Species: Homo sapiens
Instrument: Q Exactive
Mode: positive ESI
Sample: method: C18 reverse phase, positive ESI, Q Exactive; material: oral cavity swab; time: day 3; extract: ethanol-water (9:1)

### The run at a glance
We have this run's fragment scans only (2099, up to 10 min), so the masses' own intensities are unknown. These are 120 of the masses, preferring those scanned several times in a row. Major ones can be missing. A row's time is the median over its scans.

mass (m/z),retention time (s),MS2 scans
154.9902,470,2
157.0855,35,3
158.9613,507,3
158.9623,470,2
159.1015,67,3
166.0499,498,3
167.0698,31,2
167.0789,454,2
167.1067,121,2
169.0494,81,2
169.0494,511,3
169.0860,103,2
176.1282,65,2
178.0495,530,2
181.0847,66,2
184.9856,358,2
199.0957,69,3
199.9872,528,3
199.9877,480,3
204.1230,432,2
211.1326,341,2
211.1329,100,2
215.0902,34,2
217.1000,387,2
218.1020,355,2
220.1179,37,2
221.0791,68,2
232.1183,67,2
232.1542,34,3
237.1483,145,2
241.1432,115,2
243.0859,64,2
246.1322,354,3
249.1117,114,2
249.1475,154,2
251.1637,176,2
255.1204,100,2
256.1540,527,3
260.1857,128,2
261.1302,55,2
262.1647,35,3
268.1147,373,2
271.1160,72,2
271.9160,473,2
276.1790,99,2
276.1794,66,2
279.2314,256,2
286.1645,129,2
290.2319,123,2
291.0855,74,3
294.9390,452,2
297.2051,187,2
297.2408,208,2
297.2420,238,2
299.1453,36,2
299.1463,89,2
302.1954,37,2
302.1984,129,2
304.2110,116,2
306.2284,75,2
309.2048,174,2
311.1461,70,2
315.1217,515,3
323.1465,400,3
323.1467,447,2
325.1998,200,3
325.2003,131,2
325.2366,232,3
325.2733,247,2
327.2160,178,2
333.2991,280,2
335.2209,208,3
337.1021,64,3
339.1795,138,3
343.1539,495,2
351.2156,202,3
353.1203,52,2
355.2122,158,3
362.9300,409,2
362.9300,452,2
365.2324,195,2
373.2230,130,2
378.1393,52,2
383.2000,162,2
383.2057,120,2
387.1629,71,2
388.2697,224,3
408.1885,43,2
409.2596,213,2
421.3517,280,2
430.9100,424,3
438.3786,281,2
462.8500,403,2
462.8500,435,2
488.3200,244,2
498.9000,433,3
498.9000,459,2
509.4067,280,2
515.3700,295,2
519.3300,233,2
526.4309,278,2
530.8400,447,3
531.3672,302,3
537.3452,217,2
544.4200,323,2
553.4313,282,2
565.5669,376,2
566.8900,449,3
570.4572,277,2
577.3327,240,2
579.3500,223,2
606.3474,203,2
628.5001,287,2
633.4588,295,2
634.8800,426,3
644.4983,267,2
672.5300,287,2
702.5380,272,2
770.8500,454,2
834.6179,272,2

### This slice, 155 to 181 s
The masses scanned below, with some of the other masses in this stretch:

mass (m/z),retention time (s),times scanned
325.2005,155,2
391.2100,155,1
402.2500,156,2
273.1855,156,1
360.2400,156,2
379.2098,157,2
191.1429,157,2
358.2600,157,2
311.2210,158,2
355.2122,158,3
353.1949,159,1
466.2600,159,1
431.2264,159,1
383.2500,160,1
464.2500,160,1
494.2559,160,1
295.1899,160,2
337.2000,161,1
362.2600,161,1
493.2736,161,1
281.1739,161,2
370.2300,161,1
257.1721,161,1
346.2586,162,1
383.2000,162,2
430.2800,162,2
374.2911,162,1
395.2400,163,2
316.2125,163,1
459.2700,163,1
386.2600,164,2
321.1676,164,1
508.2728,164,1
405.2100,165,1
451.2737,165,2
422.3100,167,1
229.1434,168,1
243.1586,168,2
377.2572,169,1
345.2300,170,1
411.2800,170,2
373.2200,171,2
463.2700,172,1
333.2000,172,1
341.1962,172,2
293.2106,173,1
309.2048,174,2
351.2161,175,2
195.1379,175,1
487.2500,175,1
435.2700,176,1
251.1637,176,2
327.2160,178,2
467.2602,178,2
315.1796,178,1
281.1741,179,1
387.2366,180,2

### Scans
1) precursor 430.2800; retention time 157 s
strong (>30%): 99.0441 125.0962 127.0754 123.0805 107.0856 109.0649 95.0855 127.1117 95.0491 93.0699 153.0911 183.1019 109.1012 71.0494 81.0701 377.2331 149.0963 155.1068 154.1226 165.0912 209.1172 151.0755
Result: Ion formula C22H40NO7+; adduct and structure open. A better scan would help confirm this. Estimated probability 0.96.
Annotated peaks: 377.2331: C22H33O5+ loss of 2 H2O + NH3; 209.1172: C12H17O3+; 183.1019: C10H15O3+; 165.0912: C10H13O2+; 155.1068: C9H15O2+; 154.1226: C9H16NO+; 151.0755: C9H11O2+; 127.1117: C8H15O+; 127.0754: C7H11O2+; 109.1012: C8H13+; 109.0649: C7H9O+; 107.0856: C8H11+; 99.0441: C5H7O2+; 95.0855: C7H11+; 95.0491: C6H7O+; 93.0699: C7H9+; 81.0701: C6H9+; 71.0494: C4H7O+

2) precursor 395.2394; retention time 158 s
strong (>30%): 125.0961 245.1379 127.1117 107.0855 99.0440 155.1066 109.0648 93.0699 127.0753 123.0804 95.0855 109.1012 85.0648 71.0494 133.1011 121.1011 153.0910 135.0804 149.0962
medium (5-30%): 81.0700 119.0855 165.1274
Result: Best ion formula, uncertain: C22H35O6+. A better scan would help confirm this. Estimated probability 0.73.
Annotated peaks: 245.1379: C12H21O5+; 165.1274: C11H17O+; 155.1066: C9H15O2+; 127.1117: C8H15O+; 127.0753: C7H11O2+; 119.0855: C9H11+; 109.1012: C8H13+; 109.0648: C7H9O+; 107.0855: C8H11+; 99.0440: C5H7O2+; 95.0855: C7H11+; 93.0699: C7H9+; 85.0648: C5H9O+; 81.0700: C6H9+; 71.0494: C4H7O+

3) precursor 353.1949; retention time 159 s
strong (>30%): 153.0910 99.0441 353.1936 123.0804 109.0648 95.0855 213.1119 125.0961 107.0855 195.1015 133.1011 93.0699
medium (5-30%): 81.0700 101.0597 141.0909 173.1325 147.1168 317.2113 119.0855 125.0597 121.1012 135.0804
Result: Ion C19H29O6+, likely [M+H]+ of C19H28O6; structure open. Estimated probability 0.85.
Annotated peaks: 353.1936: C19H29O6+ precursor; 213.1119: C11H17O4+; 195.1015: C11H15O3+; 173.1325: C13H17+; 147.1168: C11H15+; 141.0909: C8H13O2+; 125.0597: C7H9O2+; 119.0855: C9H11+; 109.0648: C7H9O+; 107.0855: C8H11+; 101.0597: C5H9O2+; 99.0441: C5H7O2+; 95.0855: C7H11+; 93.0699: C7H9+; 81.0700: C6H9+

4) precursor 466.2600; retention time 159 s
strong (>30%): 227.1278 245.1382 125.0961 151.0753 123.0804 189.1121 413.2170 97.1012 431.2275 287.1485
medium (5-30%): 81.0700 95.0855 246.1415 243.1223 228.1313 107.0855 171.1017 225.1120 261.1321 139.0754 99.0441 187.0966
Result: Best ion formula, uncertain: C21H40NO10+.
Annotated peaks: 431.2275: C21H35O9+ loss of H2O + NH3; 413.2170: C21H33O8+ loss of 2 H2O + NH3; 287.1485: C14H23O6+; 261.1321: C12H21O6+; 245.1382: C12H21O5+; 243.1223: C12H19O5+; 227.1278: C12H19O4+; 225.1120: C12H17O4+; 189.1121: C9H17O4+; 187.0966: C9H15O4+; 171.1017: C9H15O3+; 151.0753: C9H11O2+; 139.0754: C8H11O2+; 107.0855: C8H11+; 99.0441: C5H7O2+; 97.1012: C7H13+; 95.0855: C7H11+; 81.0700: C6H9+

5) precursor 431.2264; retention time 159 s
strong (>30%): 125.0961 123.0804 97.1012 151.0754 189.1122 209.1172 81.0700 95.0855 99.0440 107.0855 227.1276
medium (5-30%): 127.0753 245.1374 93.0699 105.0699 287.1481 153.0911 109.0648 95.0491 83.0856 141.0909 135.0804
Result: Best ion formula, uncertain: C21H35O9+.
Annotated peaks: 287.1481: C14H23O6+; 245.1374: C12H21O5+; 227.1276: C12H19O4+; 209.1172: C12H17O3+; 189.1122: C9H17O4+; 151.0754: C9H11O2+; 141.0909: C8H13O2+; 127.0753: C7H11O2+; 109.0648: C7H9O+; 107.0855: C8H11+; 105.0699: C8H9+; 99.0440: C5H7O2+; 97.1012: C7H13+; 95.0855: C7H11+; 95.0491: C6H7O+; 93.0699: C7H9+; 83.0856: C6H11+; 81.0700: C6H9+

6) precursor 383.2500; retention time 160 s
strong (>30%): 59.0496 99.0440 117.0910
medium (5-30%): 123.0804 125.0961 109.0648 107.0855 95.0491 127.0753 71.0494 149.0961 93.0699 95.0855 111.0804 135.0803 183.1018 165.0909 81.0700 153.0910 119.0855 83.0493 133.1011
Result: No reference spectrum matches. No confident formula. Small ions: 119.0855 C9H11+, 107.0855 C8H11+, 95.0855 C7H11+, 93.0699 C7H9+, 81.0700 C6H9+, 59.0496 C3H7O+.

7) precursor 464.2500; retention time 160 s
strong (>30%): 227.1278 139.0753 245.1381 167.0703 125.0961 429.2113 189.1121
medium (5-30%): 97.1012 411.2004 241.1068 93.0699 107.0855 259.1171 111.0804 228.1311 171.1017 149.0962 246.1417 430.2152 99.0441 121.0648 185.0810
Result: Best ion formula, uncertain: C21H38NO10+.
Annotated peaks: 429.2113: C21H33O9+ loss of H2O + NH3; 411.2004: C21H31O8+ loss of 2 H2O + NH3; 259.1171: C12H19O6+; 245.1381: C12H21O5+; 241.1068: C12H17O5+; 227.1278: C12H19O4+; 189.1121: C9H17O4+; 185.0810: C9H13O4+; 171.1017: C9H15O3+; 167.0703: C9H11O3+; 139.0753: C8H11O2+; 121.0648: C8H9O+; 111.0804: C7H11O+; 107.0855: C8H11+; 99.0441: C5H7O2+; 97.1012: C7H13+; 93.0699: C7H9+

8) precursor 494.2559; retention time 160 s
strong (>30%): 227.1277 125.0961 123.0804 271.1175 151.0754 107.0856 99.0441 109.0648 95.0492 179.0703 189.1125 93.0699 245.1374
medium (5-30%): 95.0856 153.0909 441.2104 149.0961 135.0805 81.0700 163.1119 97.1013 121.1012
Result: Ion C22H40NO11+, likely [M+NH4]+ of C22H36O11; structure open. Estimated probability 0.77.
Annotated peaks: 441.2104: C22H33O9+ loss of 2 H2O + NH3; 271.1175: C13H19O6+; 245.1374: C12H21O5+; 227.1277: C12H19O4+; 189.1125: C9H17O4+; 179.0703: C10H11O3+; 163.1119: C11H15O+; 151.0754: C9H11O2+; 109.0648: C7H9O+; 107.0856: C8H11+; 99.0441: C5H7O2+; 97.1013: C7H13+; 95.0856: C7H11+; 95.0492: C6H7O+; 93.0699: C7H9+; 81.0700: C6H9+

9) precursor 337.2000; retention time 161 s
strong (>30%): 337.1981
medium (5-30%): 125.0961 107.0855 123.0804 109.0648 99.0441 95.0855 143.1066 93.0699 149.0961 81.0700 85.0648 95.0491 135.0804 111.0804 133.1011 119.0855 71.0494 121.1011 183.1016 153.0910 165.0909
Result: Best ion formula, uncertain: C19H29O5+. Another ion of the same compound would help confirm this. Estimated probability 0.50.
Annotated peaks: 337.1981: C19H29O5+ precursor; 183.1016: C10H15O3+; 165.0909: C10H13O2+; 143.1066: C8H15O2+; 119.0855: C9H11+; 111.0804: C7H11O+; 109.0648: C7H9O+; 107.0855: C8H11+; 99.0441: C5H7O2+; 95.0855: C7H11+; 95.0491: C6H7O+; 93.0699: C7H9+; 85.0648: C5H9O+; 81.0700: C6H9+; 71.0494: C4H7O+

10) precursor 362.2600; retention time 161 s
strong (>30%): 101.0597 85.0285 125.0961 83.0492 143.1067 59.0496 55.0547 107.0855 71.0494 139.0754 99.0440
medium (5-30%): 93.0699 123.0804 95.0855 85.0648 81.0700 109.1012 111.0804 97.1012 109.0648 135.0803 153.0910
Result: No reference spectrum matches. No confident formula. Small ions: 109.1012 C8H13+, 107.0855 C8H11+, 97.1012 C7H13+, 95.0855 C7H11+, 93.0699 C7H9+, 85.0285 C4H5O2+, 81.0700 C6H9+, 59.0496 C3H7O+, 55.0547 C4H7+.

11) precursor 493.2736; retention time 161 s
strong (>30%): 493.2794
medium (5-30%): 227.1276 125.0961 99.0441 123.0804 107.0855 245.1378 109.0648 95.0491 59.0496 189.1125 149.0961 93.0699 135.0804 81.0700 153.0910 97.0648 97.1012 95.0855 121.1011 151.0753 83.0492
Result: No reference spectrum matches. Ranked ion formulas (unconfirmed): C26H41N2O5S+, score 0.13. Small ions: 107.0855 C8H11+, 97.1012 C7H13+, 95.0855 C7H11+, 93.0699 C7H9+, 81.0700 C6H9+, 59.0496 C3H7O+.

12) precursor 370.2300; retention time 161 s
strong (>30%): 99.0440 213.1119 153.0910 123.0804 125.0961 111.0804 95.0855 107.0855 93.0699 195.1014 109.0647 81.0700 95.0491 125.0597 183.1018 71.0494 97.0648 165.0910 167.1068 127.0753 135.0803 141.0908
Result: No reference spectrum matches. No confident formula. Small ions: 107.0855 C8H11+, 95.0855 C7H11+, 93.0699 C7H9+, 81.0700 C6H9+.

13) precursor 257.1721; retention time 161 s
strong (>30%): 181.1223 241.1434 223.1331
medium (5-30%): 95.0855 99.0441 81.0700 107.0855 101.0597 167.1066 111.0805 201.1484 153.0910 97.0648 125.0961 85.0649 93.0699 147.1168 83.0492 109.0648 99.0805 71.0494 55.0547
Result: Best ion formula, uncertain: C14H25O4+. Another ion of the same compound would help confirm this. Estimated probability 0.75.
Annotated peaks: 241.1434: C13H21O4+ loss of CH4; 223.1331: C13H19O3+; 201.1484: C11H21O3+ loss of C3H4O; 181.1223: C11H17O2+ loss of C3H8O2; 167.1066: C10H15O2+ loss of C4H10O2; 147.1168: C11H15+; 111.0805: C7H11O+; 109.0648: C7H9O+; 107.0855: C8H11+; 101.0597: C5H9O2+; 99.0805: C6H11O+; 99.0441: C5H7O2+; 97.0648: C6H9O+; 95.0855: C7H11+; 93.0699: C7H9+; 85.0649: C5H9O+; 83.0492: C5H7O+; 81.0700: C6H9+; 71.0494: C4H7O+; 55.0547: C4H7+

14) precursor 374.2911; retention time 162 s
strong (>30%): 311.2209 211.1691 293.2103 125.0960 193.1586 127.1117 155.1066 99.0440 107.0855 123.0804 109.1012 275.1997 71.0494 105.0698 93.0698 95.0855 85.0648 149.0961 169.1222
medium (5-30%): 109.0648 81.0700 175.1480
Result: Ion C20H40NO5+, likely [M+NH4]+ of C20H36O5; structure open. A better scan would help confirm this. Estimated probability 0.82.
Annotated peaks: 311.2209: C18H31O4+; 293.2103: C18H29O3+; 275.1997: C18H27O2+; 211.1691: C13H23O2+; 193.1586: C13H21O+; 175.1480: C13H19+; 169.1222: C10H17O2+; 155.1066: C9H15O2+; 127.1117: C8H15O+; 109.1012: C8H13+; 109.0648: C7H9O+; 107.0855: C8H11+; 105.0698: C8H9+; 99.0440: C5H7O2+; 95.0855: C7H11+; 93.0698: C7H9+; 85.0648: C5H9O+; 81.0700: C6H9+; 71.0494: C4H7O+

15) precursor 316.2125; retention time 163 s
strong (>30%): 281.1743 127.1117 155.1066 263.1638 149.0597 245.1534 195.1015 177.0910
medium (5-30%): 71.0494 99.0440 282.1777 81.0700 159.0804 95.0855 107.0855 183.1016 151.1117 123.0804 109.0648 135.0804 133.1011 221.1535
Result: Ion C16H30NO5+, likely [M+NH4]+ of C16H26O5; structure open. Estimated probability 0.98.
Annotated peaks: 281.1743: C16H25O4+ loss of H2O + NH3; 263.1638: C16H23O3+ loss of 2 H2O + NH3; 245.1534: C16H21O2+; 221.1535: C14H21O2+; 183.1016: C10H15O3+; 159.0804: C11H11O+; 155.1066: C9H15O2+; 151.1117: C10H15O+; 149.0597: C9H9O2+; 127.1117: C8H15O+; 109.0648: C7H9O+; 107.0855: C8H11+; 99.0440: C5H7O2+; 95.0855: C7H11+; 81.0700: C6H9+; 71.0494: C4H7O+

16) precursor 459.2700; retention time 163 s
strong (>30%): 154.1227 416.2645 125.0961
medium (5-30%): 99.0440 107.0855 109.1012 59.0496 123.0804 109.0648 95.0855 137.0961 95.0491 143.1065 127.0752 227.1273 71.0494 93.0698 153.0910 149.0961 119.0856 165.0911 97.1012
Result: Ion C22H39N2O8+, likely [M+H]+ of C22H38N2O8; structure open. A better scan would help confirm this. Estimated probability 0.87.
Annotated peaks: 416.2645: C21H38NO7+ loss of HNCO; 227.1273: C12H19O4+; 165.0911: C10H13O2+; 154.1227: C9H16NO+; 143.1065: C8H15O2+; 127.0752: C7H11O2+; 119.0856: C9H11+; 109.1012: C8H13+; 109.0648: C7H9O+; 107.0855: C8H11+; 99.0440: C5H7O2+; 97.1012: C7H13+; 95.0855: C7H11+; 95.0491: C6H7O+; 93.0698: C7H9+; 71.0494: C4H7O+; 59.0496: C3H7O+

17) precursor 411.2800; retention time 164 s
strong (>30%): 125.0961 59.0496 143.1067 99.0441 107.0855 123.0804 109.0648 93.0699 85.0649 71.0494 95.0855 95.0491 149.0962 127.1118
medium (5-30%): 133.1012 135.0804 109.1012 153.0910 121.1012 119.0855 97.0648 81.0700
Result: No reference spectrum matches. No confident formula. Small ions: 119.0855 C9H11+, 109.1012 C8H13+, 107.0855 C8H11+, 95.0855 C7H11+, 93.0699 C7H9+, 81.0700 C6H9+, 59.0496 C3H7O+.

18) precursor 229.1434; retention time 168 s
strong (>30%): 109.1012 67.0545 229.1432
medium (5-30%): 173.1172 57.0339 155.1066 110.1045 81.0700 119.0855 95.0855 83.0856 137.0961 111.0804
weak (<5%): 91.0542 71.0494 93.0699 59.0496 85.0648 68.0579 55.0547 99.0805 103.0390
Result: Ion C12H21O4+, likely [M+H]+ of C12H20O4; structure open. Estimated probability 0.96.
Annotated peaks: 229.1432: C12H21O4+ precursor; 173.1172: C9H17O3+ loss of C3H4O; 155.1066: C9H15O2+ loss of C3H6O2; 119.0855: C9H11+; 111.0804: C7H11O+; 109.1012: C8H13+; 95.0855: C7H11+; 93.0699: C7H9+; 91.0542: C7H7+; 83.0856: C6H11+; 81.0700: C6H9+; 71.0494: C4H7O+; 67.0545: C5H7+; 57.0339: C3H5O+

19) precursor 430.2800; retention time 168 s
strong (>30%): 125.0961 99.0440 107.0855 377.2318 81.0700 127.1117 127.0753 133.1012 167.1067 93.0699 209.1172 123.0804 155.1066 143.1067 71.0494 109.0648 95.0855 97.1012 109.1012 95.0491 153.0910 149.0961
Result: Ion C22H40NO7+, likely [M+NH4]+ of C22H36O7; structure open. Estimated probability 0.99.
Annotated peaks: 377.2318: C22H33O5+ loss of 2 H2O + NH3; 209.1172: C12H17O3+; 167.1067: C10H15O2+; 155.1066: C9H15O2+; 143.1067: C8H15O2+; 127.1117: C8H15O+; 127.0753: C7H11O2+; 109.1012: C8H13+; 109.0648: C7H9O+; 107.0855: C8H11+; 99.0440: C5H7O2+; 97.1012: C7H13+; 95.0855: C7H11+; 95.0491: C6H7O+; 93.0699: C7H9+; 81.0700: C6H9+; 71.0494: C4H7O+

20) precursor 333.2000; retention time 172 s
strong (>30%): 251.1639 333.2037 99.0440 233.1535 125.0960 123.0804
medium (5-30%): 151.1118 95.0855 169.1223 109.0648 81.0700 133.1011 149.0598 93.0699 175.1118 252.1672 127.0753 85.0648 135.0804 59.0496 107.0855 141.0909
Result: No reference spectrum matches. No confident formula. Small ions: 107.0855 C8H11+, 95.0855 C7H11+, 93.0699 C7H9+, 81.0700 C6H9+, 59.0496 C3H7O+.

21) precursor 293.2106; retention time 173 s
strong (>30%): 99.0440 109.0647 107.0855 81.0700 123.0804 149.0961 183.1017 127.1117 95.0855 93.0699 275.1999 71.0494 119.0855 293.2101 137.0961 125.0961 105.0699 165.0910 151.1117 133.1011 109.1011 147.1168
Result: Ion formula C18H29O3+; adduct and structure open. Estimated probability 1.00.
Annotated peaks: 293.2101: C18H29O3+ precursor; 275.1999: C18H27O2+ loss of H2O; 183.1017: C10H15O3+; 165.0910: C10H13O2+; 151.1117: C10H15O+; 147.1168: C11H15+; 127.1117: C8H15O+; 119.0855: C9H11+; 109.1011: C8H13+; 109.0647: C7H9O+; 107.0855: C8H11+; 105.0699: C8H9+; 99.0440: C5H7O2+; 95.0855: C7H11+; 93.0699: C7H9+; 81.0700: C6H9+; 71.0494: C4H7O+

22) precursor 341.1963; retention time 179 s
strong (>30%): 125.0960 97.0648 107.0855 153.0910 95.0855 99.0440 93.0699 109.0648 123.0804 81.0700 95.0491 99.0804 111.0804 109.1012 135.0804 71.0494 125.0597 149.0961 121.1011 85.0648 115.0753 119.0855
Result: Ion formula C18H29O6+; adduct and structure open. Estimated probability 0.95.
Annotated peaks: 125.0597: C7H9O2+; 119.0855: C9H11+; 115.0753: C6H11O2+; 111.0804: C7H11O+; 109.1012: C8H13+; 109.0648: C7H9O+; 107.0855: C8H11+; 99.0804: C6H11O+; 99.0440: C5H7O2+; 97.0648: C6H9O+; 95.0855: C7H11+; 95.0491: C6H7O+; 93.0699: C7H9+; 85.0648: C5H9O+; 81.0700: C6H9+; 71.0494: C4H7O+

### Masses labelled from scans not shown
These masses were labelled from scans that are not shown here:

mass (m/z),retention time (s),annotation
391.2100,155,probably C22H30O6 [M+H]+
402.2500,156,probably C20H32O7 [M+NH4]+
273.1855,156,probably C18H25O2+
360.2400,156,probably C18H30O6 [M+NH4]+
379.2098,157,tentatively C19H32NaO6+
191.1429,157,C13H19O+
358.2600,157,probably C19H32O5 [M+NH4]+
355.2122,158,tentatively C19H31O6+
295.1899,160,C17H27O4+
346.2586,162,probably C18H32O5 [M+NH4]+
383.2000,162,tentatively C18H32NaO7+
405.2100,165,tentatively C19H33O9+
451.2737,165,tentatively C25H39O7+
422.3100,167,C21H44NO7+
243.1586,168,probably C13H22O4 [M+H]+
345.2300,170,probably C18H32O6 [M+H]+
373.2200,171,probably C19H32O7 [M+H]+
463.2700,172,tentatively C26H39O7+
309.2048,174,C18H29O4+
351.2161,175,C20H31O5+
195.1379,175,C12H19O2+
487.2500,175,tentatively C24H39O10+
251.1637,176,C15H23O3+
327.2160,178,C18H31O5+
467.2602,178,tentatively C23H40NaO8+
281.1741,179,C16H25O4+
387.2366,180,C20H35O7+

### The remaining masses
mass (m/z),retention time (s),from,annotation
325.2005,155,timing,probably [M+H-H2O]+ of the molecule that gives 360.2400 (C18H30O6)
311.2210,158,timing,probably [M+H-H2O]+ of the molecule that gives 346.2586 (C18H32O5)
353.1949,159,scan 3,probably C19H28O6 [M+H]+
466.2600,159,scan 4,tentatively C21H40NO10+
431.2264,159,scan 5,tentatively C21H35O9+
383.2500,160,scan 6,unknown
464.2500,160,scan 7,tentatively C21H38NO10+
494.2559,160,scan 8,probably C22H36O11 [M+NH4]+
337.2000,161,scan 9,tentatively C19H29O5+
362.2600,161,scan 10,unknown
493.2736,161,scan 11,unknown
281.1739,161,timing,probably [M+H-H2O]+ of the molecule that gives 316.2125 (C16H26O5)
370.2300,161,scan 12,unknown
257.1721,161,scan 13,tentatively C14H25O4+
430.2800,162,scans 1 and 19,probably C22H36O7 [M+NH4]+
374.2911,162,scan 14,probably C20H36O5 [M+NH4]+
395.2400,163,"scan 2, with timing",probably [M+H-H2O]+ of the molecule that gives 430.2800 (C22H36O7)
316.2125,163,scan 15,probably C16H26O5 [M+NH4]+
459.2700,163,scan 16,probably C22H38N2O8 [M+H]+
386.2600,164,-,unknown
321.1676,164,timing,probably [M+Na]+ of the molecule that gives 316.2125 (C16H26O5)
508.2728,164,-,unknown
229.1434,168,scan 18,probably C12H20O4 [M+H]+
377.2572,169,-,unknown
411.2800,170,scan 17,unknown
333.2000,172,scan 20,unknown
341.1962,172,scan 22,C18H29O6+
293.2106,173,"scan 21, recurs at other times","C18H29O3+ (perhaps background, or a peak's tail)"
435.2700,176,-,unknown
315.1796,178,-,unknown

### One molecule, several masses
- At 156 s, 2 masses probably come from one molecule, C18H30O6: 360.2400 [M+NH4]+ and 325.2005 [M+H-H2O]+.
- At 162 s, 2 masses probably come from one molecule, C18H32O5: 346.2586 [M+NH4]+ and 311.2210 [M+H-H2O]+.
- At 162 s, 2 masses probably come from one molecule, C22H36O7: 430.2800 [M+NH4]+ and 395.2400 [M+H-H2O]+.
- At 163 s, 3 masses probably come from one molecule, C16H26O5: 316.2125 [M+NH4]+, 321.1676 [M+Na]+ and 281.1739 [M+H-H2O]+.